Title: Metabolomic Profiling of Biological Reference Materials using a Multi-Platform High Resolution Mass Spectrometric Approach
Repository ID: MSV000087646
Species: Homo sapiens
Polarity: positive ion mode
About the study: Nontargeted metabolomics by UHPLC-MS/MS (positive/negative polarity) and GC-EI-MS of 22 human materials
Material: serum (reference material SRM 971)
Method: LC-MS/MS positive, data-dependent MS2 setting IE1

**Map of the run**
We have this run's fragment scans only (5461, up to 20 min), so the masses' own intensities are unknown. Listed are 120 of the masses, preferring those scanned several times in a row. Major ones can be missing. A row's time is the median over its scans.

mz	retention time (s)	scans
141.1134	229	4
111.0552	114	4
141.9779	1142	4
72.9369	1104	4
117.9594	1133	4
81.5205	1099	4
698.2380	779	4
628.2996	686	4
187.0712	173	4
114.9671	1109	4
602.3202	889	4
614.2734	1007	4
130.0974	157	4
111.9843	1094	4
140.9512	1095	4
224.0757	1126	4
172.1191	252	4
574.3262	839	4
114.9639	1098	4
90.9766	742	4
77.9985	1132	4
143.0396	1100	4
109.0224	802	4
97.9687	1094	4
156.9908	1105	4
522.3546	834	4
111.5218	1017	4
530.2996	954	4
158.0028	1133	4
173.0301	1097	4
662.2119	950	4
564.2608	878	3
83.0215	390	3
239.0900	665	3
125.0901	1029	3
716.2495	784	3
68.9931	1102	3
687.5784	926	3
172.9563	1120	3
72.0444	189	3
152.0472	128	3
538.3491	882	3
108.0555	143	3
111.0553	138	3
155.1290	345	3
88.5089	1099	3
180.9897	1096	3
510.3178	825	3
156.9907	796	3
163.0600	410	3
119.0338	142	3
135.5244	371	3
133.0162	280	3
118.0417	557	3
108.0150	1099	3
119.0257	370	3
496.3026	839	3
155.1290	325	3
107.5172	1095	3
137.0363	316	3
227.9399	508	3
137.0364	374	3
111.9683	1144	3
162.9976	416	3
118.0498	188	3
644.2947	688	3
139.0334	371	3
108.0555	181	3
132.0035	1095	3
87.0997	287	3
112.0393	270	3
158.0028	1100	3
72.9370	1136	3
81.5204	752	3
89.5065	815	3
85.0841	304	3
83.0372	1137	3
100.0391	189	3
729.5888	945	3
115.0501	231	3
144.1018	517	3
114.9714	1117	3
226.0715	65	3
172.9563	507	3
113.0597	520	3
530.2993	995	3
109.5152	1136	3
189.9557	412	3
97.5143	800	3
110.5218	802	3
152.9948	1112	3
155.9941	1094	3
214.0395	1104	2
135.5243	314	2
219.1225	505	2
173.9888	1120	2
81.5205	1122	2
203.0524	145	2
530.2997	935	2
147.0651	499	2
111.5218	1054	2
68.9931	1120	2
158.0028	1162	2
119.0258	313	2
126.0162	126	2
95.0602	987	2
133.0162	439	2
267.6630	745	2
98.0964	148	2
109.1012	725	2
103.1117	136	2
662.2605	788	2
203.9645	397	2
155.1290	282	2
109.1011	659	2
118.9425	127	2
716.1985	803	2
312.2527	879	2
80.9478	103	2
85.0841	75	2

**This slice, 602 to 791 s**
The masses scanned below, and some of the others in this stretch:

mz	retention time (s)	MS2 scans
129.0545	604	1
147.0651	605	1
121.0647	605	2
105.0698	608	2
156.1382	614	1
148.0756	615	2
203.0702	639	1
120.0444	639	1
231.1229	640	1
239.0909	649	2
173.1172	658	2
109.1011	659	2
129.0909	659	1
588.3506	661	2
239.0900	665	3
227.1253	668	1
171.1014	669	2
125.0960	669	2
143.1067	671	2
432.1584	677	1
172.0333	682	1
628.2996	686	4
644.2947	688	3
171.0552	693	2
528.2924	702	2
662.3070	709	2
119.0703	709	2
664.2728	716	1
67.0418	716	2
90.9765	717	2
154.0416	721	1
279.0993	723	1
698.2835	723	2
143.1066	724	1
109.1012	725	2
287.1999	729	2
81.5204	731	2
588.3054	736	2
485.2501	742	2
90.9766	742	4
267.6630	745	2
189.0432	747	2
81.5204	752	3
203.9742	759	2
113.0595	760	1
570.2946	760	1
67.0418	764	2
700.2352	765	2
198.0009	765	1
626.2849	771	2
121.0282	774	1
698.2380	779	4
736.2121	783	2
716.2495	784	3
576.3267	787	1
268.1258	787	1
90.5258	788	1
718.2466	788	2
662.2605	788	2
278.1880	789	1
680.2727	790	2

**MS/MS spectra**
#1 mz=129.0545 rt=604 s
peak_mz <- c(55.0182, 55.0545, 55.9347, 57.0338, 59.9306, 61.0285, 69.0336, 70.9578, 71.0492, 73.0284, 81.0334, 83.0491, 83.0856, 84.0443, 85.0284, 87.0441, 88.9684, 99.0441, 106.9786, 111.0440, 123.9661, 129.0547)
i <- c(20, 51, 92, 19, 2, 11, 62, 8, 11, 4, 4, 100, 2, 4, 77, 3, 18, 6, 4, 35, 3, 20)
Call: Composition C6H9O3+; not identified further. May be an in-source fragment.
Peak formulas, by exact mass: 129.0547: C6H9O3+ (precursor); 111.0440: C6H7O2+ (H2O lost); 99.0441: C5H7O2+ (CH2O lost); 85.0284: C4H5O2+ (C2H4O lost); 83.0491: C5H7O+ (CH2O2 lost); 73.0284: C3H5O2+ (C3H4O lost); 71.0492: C4H7O+ (C2H2O2 lost); 69.0336: C4H5O+ (C2H4O2 lost); 61.0285: C2H5O2+ (C4H4O lost); 57.0338: C3H5O+ (C3H4O2 lost); 55.0545: C4H7+ (C2H2O3 lost); 55.0182: C3H3O+ (C3H6O2 lost)

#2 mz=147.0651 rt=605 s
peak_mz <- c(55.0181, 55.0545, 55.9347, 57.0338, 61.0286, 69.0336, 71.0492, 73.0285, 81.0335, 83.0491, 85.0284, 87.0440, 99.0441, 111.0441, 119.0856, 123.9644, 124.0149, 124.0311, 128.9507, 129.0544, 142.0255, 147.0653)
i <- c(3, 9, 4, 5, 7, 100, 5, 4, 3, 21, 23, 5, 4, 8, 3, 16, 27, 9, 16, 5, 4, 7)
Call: Composition C6H11O4+; not identified further.
Peak formulas, by exact mass: 147.0653: C6H11O4+ (precursor); 129.0544: C6H9O3+ (H2O lost); 111.0441: C6H7O2+ (2 H2O lost); 99.0441: C5H7O2+ (CH4O2 lost); 87.0440: C4H7O2+ (C2H4O2 lost); 85.0284: C4H5O2+ (C2H6O2 lost); 83.0491: C5H7O+ (CH2O2 + H2O lost); 71.0492: C4H7O+ (C2H4O3 lost); 69.0336: C4H5O+ (C2H6O3 lost); 61.0286: C2H5O2+ (C4H6O2 lost); 57.0338: C3H5O+ (C3H6O3 lost); 55.0545: C4H7+ (C2H4O4 lost)

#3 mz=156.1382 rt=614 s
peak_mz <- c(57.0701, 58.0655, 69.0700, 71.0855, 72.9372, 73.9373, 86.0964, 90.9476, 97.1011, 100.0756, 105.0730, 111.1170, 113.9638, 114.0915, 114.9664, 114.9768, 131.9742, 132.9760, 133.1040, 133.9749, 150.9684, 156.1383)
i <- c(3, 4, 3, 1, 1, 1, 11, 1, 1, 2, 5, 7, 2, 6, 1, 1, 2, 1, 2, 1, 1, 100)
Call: Likely the lipid FA 9:1 amide (C9H17NO, [M+H]+).
Peak formulas, by exact mass: 156.1383: C9H18NO+ (precursor); 114.0915: C6H12NO+ (C3H6 lost); 111.1170: C8H15+ (CH3NO lost); 100.0756: C5H10NO+ (C4H8 lost); 97.1011: C7H13+ (C2H5NO lost); 86.0964: C5H12N+ (C4H6O lost); 71.0855: C5H11+ (C4H7NO lost); 69.0700: C5H9+ (C4H9NO lost); 58.0655: C3H8N+ (C6H10O lost); 57.0701: C4H9+ (C5H9NO lost)

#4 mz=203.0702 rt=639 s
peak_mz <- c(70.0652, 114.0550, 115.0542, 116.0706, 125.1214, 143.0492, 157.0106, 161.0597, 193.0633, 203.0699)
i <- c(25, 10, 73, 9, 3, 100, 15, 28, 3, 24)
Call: Neutral losses: C2H2O to 161.0597, C2H4O2 to 143.0492. By mass alone: 115.0542 C9H7+, 70.0652 C4H8N+. Commonly read as 70.0652 (proline immonium), though other structures fit.

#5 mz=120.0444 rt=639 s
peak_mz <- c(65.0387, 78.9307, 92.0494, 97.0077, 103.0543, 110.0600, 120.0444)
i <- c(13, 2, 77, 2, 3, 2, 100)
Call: [M+H-H2O]+ of C7H7NO2; best candidate, uncertain: 2-Aminobenzoic acid, Nc1ccccc1C(=O)O.
Peak formulas, by exact mass: 120.0444: C7H6NO+ (precursor); 92.0494: C6H6N+ (CO lost); 65.0387: C5H5+ (C2HNO lost)
Possible structures for C7H7NO2 [M+H-H2O]+ (probability): 2-Aminobenzoic acid, Nc1ccccc1C(=O)O (0.62); other (0.38)

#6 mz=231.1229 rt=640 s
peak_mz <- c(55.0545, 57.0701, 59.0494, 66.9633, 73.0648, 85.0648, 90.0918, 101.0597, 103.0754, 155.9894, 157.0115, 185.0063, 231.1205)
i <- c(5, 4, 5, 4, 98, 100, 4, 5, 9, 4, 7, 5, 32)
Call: Best ion formula, uncertain: C11H19O5+.
Peak formulas, by exact mass: 231.1205: C11H19O5+ (precursor); 103.0754: C5H11O2+; 101.0597: C5H9O2+; 85.0648: C5H9O+; 73.0648: C4H9O+; 59.0494: C3H7O+; 55.0545: C4H7+

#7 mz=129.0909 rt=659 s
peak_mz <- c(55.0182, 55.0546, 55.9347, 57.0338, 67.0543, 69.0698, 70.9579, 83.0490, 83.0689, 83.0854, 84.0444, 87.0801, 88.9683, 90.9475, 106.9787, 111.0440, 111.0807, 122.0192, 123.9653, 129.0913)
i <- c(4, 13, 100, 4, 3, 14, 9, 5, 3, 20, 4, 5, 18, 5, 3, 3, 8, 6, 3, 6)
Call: Likely formula C7H12O2 ([M+H]+, ion C7H13O2+).

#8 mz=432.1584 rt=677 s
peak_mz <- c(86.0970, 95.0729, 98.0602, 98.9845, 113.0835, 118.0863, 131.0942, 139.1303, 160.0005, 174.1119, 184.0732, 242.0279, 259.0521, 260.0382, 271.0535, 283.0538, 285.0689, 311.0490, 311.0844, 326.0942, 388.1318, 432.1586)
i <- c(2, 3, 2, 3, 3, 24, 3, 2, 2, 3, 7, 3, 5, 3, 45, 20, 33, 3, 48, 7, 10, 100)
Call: Likely formula C21H25N3O5S ([M+H]+, ion C21H26N3O5S+).
Peak formulas, by exact mass: 432.1586: C21H26N3O5S+ (precursor); 388.1318: C19H22N3O4S+ (C2H4O lost); 326.0942: C14H18N2O5S+•; 311.0844: C17H15N2O2S+; 285.0689: C15H13N2O2S+; 283.0538: C15H11N2O2S+; 271.0535: C14H11N2O2S+; 260.0382: C13H10NO3S+; 242.0279: C13H8NO2S+; 174.1119: C8H16NO3+; 118.0863: C5H12NO2+; 98.0602: C5H8NO+; 86.0970: C5H12N+

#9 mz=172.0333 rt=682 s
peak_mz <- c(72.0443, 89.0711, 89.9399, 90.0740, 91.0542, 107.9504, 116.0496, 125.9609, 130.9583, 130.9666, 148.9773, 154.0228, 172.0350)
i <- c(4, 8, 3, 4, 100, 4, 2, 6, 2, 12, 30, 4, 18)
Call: Unassigned.

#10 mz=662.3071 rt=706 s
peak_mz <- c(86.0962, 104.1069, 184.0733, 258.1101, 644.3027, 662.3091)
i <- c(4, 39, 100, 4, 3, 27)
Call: By mass alone: 104.1069 C5H14NO+. Commonly read as 104.1069 (choline), though other structures fit. Ranked ion formulas (unconfirmed): C31H49N3NaO9S+, score 0.09.

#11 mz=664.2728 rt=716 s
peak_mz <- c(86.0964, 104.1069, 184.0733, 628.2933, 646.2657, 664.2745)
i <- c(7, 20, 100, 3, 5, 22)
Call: By mass alone: 104.1069 C5H14NO+, 86.0964 C5H12N+. Commonly read as 104.1069 (choline), though other structures fit.

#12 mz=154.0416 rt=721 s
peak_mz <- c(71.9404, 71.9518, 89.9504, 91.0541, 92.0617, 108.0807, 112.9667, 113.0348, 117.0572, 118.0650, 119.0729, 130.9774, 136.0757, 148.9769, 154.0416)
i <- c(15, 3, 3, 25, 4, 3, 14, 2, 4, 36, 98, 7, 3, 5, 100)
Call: Best ion formula, uncertain: C8H9ClN+. The call may need more than this one scan.
Peak formulas, by exact mass: 154.0416: C8H9ClN+ (precursor); 119.0729: C8H9N+•; 118.0650: C8H8N+ (HCl lost); 91.0541: C7H7+ (CH2ClN lost)
Possible structures for C8H8ClN [M+H]+ (probability): 5-chloro-2,3-dihydro-1H-indole, Clc1ccc2c(c1)CCN2 (0.09); 4-chloro-2,3-dihydro-1H-indole, Clc1cccc2c1CCN2 (0.06); 7-chloro-2,3-dihydro-1H-indole, Clc1cccc2c1NCC2 (0.05); other (0.80)

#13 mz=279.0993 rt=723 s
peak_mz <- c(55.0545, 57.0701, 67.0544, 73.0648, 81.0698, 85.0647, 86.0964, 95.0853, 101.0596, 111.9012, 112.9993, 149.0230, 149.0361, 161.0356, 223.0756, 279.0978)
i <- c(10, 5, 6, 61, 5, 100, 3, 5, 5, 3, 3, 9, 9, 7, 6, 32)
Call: Ranked ion formulas (unconfirmed): C11H20O6P+, score 0.63. If right, neutral C11H19O6P, [M+H]+. If C11H20O6P+: assigned product ions: 161.0356 C6H10O3P+, 149.0361 C5H10O3P+, 149.0230 C8H5O3+, 101.0596 C5H9O2+, 95.0853 C7H11+, 85.0647 C5H9O+, 81.0698 C6H9+, 73.0648 C4H9O+, 67.0544 C5H7+, 57.0701 C4H9+, 55.0545 C4H7+.

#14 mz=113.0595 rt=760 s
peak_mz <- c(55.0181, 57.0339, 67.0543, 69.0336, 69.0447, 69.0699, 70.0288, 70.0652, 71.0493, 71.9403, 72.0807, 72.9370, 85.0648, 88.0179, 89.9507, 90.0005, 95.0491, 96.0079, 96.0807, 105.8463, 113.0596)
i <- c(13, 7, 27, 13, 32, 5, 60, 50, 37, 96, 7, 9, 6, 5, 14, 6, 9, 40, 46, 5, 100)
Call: Neutral losses: C2H2O to 71.0493, CH2O2 to 67.0543. By mass alone: 95.0491 C6H7O+, 85.0648 C5H9O+, 71.0493 C4H7O+, 70.0288 C3H4NO+, 69.0699 C5H9+, 69.0447 C3H5N2+, 69.0336 C4H5O+, 67.0543 C5H7+, 57.0339 C3H5O+, 55.0181 C3H3O+.

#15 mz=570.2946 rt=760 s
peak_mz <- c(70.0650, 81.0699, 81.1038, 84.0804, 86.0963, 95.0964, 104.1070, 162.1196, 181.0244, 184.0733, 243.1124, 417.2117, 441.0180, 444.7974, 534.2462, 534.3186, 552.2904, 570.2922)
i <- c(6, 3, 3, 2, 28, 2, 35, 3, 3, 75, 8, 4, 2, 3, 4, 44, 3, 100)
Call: Neutral losses: HCl to 534.3186. By mass alone: 104.1070 C5H14NO+, 86.0963 C5H12N+, 70.0650 C4H8N+. Commonly read as 104.1070 (choline), though other structures fit.

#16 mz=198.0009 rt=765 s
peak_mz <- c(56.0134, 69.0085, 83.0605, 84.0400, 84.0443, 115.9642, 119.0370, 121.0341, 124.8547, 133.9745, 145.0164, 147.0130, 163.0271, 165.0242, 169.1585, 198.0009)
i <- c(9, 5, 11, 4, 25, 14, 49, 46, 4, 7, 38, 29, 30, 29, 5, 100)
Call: By mass alone: 56.0134 C2H2NO+.

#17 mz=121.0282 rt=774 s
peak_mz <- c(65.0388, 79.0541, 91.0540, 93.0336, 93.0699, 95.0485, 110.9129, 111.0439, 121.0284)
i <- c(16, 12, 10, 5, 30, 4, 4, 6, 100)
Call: Composition C7H5O2+; not identified further.

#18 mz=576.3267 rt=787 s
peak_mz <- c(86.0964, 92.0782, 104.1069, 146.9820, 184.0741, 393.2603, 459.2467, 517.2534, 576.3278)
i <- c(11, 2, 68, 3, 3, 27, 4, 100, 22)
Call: Likely formula C26H52NO9P ([M+Na]+, ion C26H52NNaO9P+). Class: Glycerophospholipids.
Peak formulas, by exact mass: 576.3278: C26H52NNaO9P+ (precursor); 517.2534: C23H43NaO9P+ (C3H9N lost); 393.2603: C21H38NaO5+; 104.1069: C5H14NO+; 86.0964: C5H12N+
Possible structures for C26H52NO9P [M+Na]+ (probability): CC(=O)OC(COCCCCCCCCCCCCCCCC(=O)O)COP(=O)([O-])OCC[N+](C)(C)C (0.06); other (0.94)

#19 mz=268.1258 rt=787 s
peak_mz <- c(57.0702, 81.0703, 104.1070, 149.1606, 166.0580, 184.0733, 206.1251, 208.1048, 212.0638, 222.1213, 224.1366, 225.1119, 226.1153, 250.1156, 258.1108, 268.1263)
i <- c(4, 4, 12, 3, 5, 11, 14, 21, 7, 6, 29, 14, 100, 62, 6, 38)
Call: Best ion formula, uncertain: C14H19O5+. The selected precursor is its M+1 isotope peak.

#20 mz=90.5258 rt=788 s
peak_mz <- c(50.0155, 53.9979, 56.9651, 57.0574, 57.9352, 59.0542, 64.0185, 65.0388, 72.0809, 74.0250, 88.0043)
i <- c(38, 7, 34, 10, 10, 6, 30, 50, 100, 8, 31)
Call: Unassigned.

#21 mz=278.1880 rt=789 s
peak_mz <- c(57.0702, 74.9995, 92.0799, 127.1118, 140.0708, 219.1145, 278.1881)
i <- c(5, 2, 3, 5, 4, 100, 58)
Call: Neutral losses: C3H9N to 219.1145. By mass alone: 57.0702 C4H9+.

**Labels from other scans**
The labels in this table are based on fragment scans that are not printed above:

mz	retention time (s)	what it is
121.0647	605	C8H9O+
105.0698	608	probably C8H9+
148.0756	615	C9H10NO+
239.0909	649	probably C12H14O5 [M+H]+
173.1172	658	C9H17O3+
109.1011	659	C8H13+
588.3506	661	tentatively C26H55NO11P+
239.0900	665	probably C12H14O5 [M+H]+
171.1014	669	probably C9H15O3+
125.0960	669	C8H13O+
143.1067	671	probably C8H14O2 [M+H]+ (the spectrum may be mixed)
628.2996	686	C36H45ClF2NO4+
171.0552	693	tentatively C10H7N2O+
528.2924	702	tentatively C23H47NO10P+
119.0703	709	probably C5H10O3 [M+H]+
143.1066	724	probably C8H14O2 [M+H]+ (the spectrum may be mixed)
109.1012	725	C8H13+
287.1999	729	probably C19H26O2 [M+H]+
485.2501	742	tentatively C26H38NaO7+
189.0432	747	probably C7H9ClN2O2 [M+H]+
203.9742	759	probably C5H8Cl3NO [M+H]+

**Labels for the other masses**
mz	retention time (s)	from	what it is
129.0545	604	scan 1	C6H9O3+
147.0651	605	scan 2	C6H11O4+
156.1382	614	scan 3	likely FA 9:1 amide, C9H17NO [M+H]+
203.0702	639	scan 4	unknown
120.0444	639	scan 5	tentatively 2-Aminobenzoic acid, C7H7NO2 [M+H-H2O]+
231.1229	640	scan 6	tentatively C11H19O5+
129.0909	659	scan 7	probably C7H12O2 [M+H]+
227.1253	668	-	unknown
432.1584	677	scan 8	probably C21H25N3O5S [M+H]+
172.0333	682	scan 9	unknown
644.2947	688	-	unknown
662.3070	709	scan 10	unknown
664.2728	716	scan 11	unknown
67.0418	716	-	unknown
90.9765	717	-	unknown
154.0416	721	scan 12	tentatively C8H9ClN+
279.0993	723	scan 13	unknown
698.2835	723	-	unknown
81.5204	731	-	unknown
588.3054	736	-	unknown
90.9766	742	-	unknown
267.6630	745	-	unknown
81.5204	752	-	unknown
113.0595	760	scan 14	unknown
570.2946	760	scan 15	unknown
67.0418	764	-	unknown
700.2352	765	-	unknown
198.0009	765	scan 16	unknown
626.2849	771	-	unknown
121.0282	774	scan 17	probably C7H5O2+
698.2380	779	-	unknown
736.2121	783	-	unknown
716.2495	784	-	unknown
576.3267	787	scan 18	probably C26H52NO9P [M+Na]+
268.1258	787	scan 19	perhaps an isotope peak of C14H19O5+
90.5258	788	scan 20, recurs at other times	unknown (perhaps background, or a peak's tail)
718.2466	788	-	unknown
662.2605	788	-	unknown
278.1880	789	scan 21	unknown
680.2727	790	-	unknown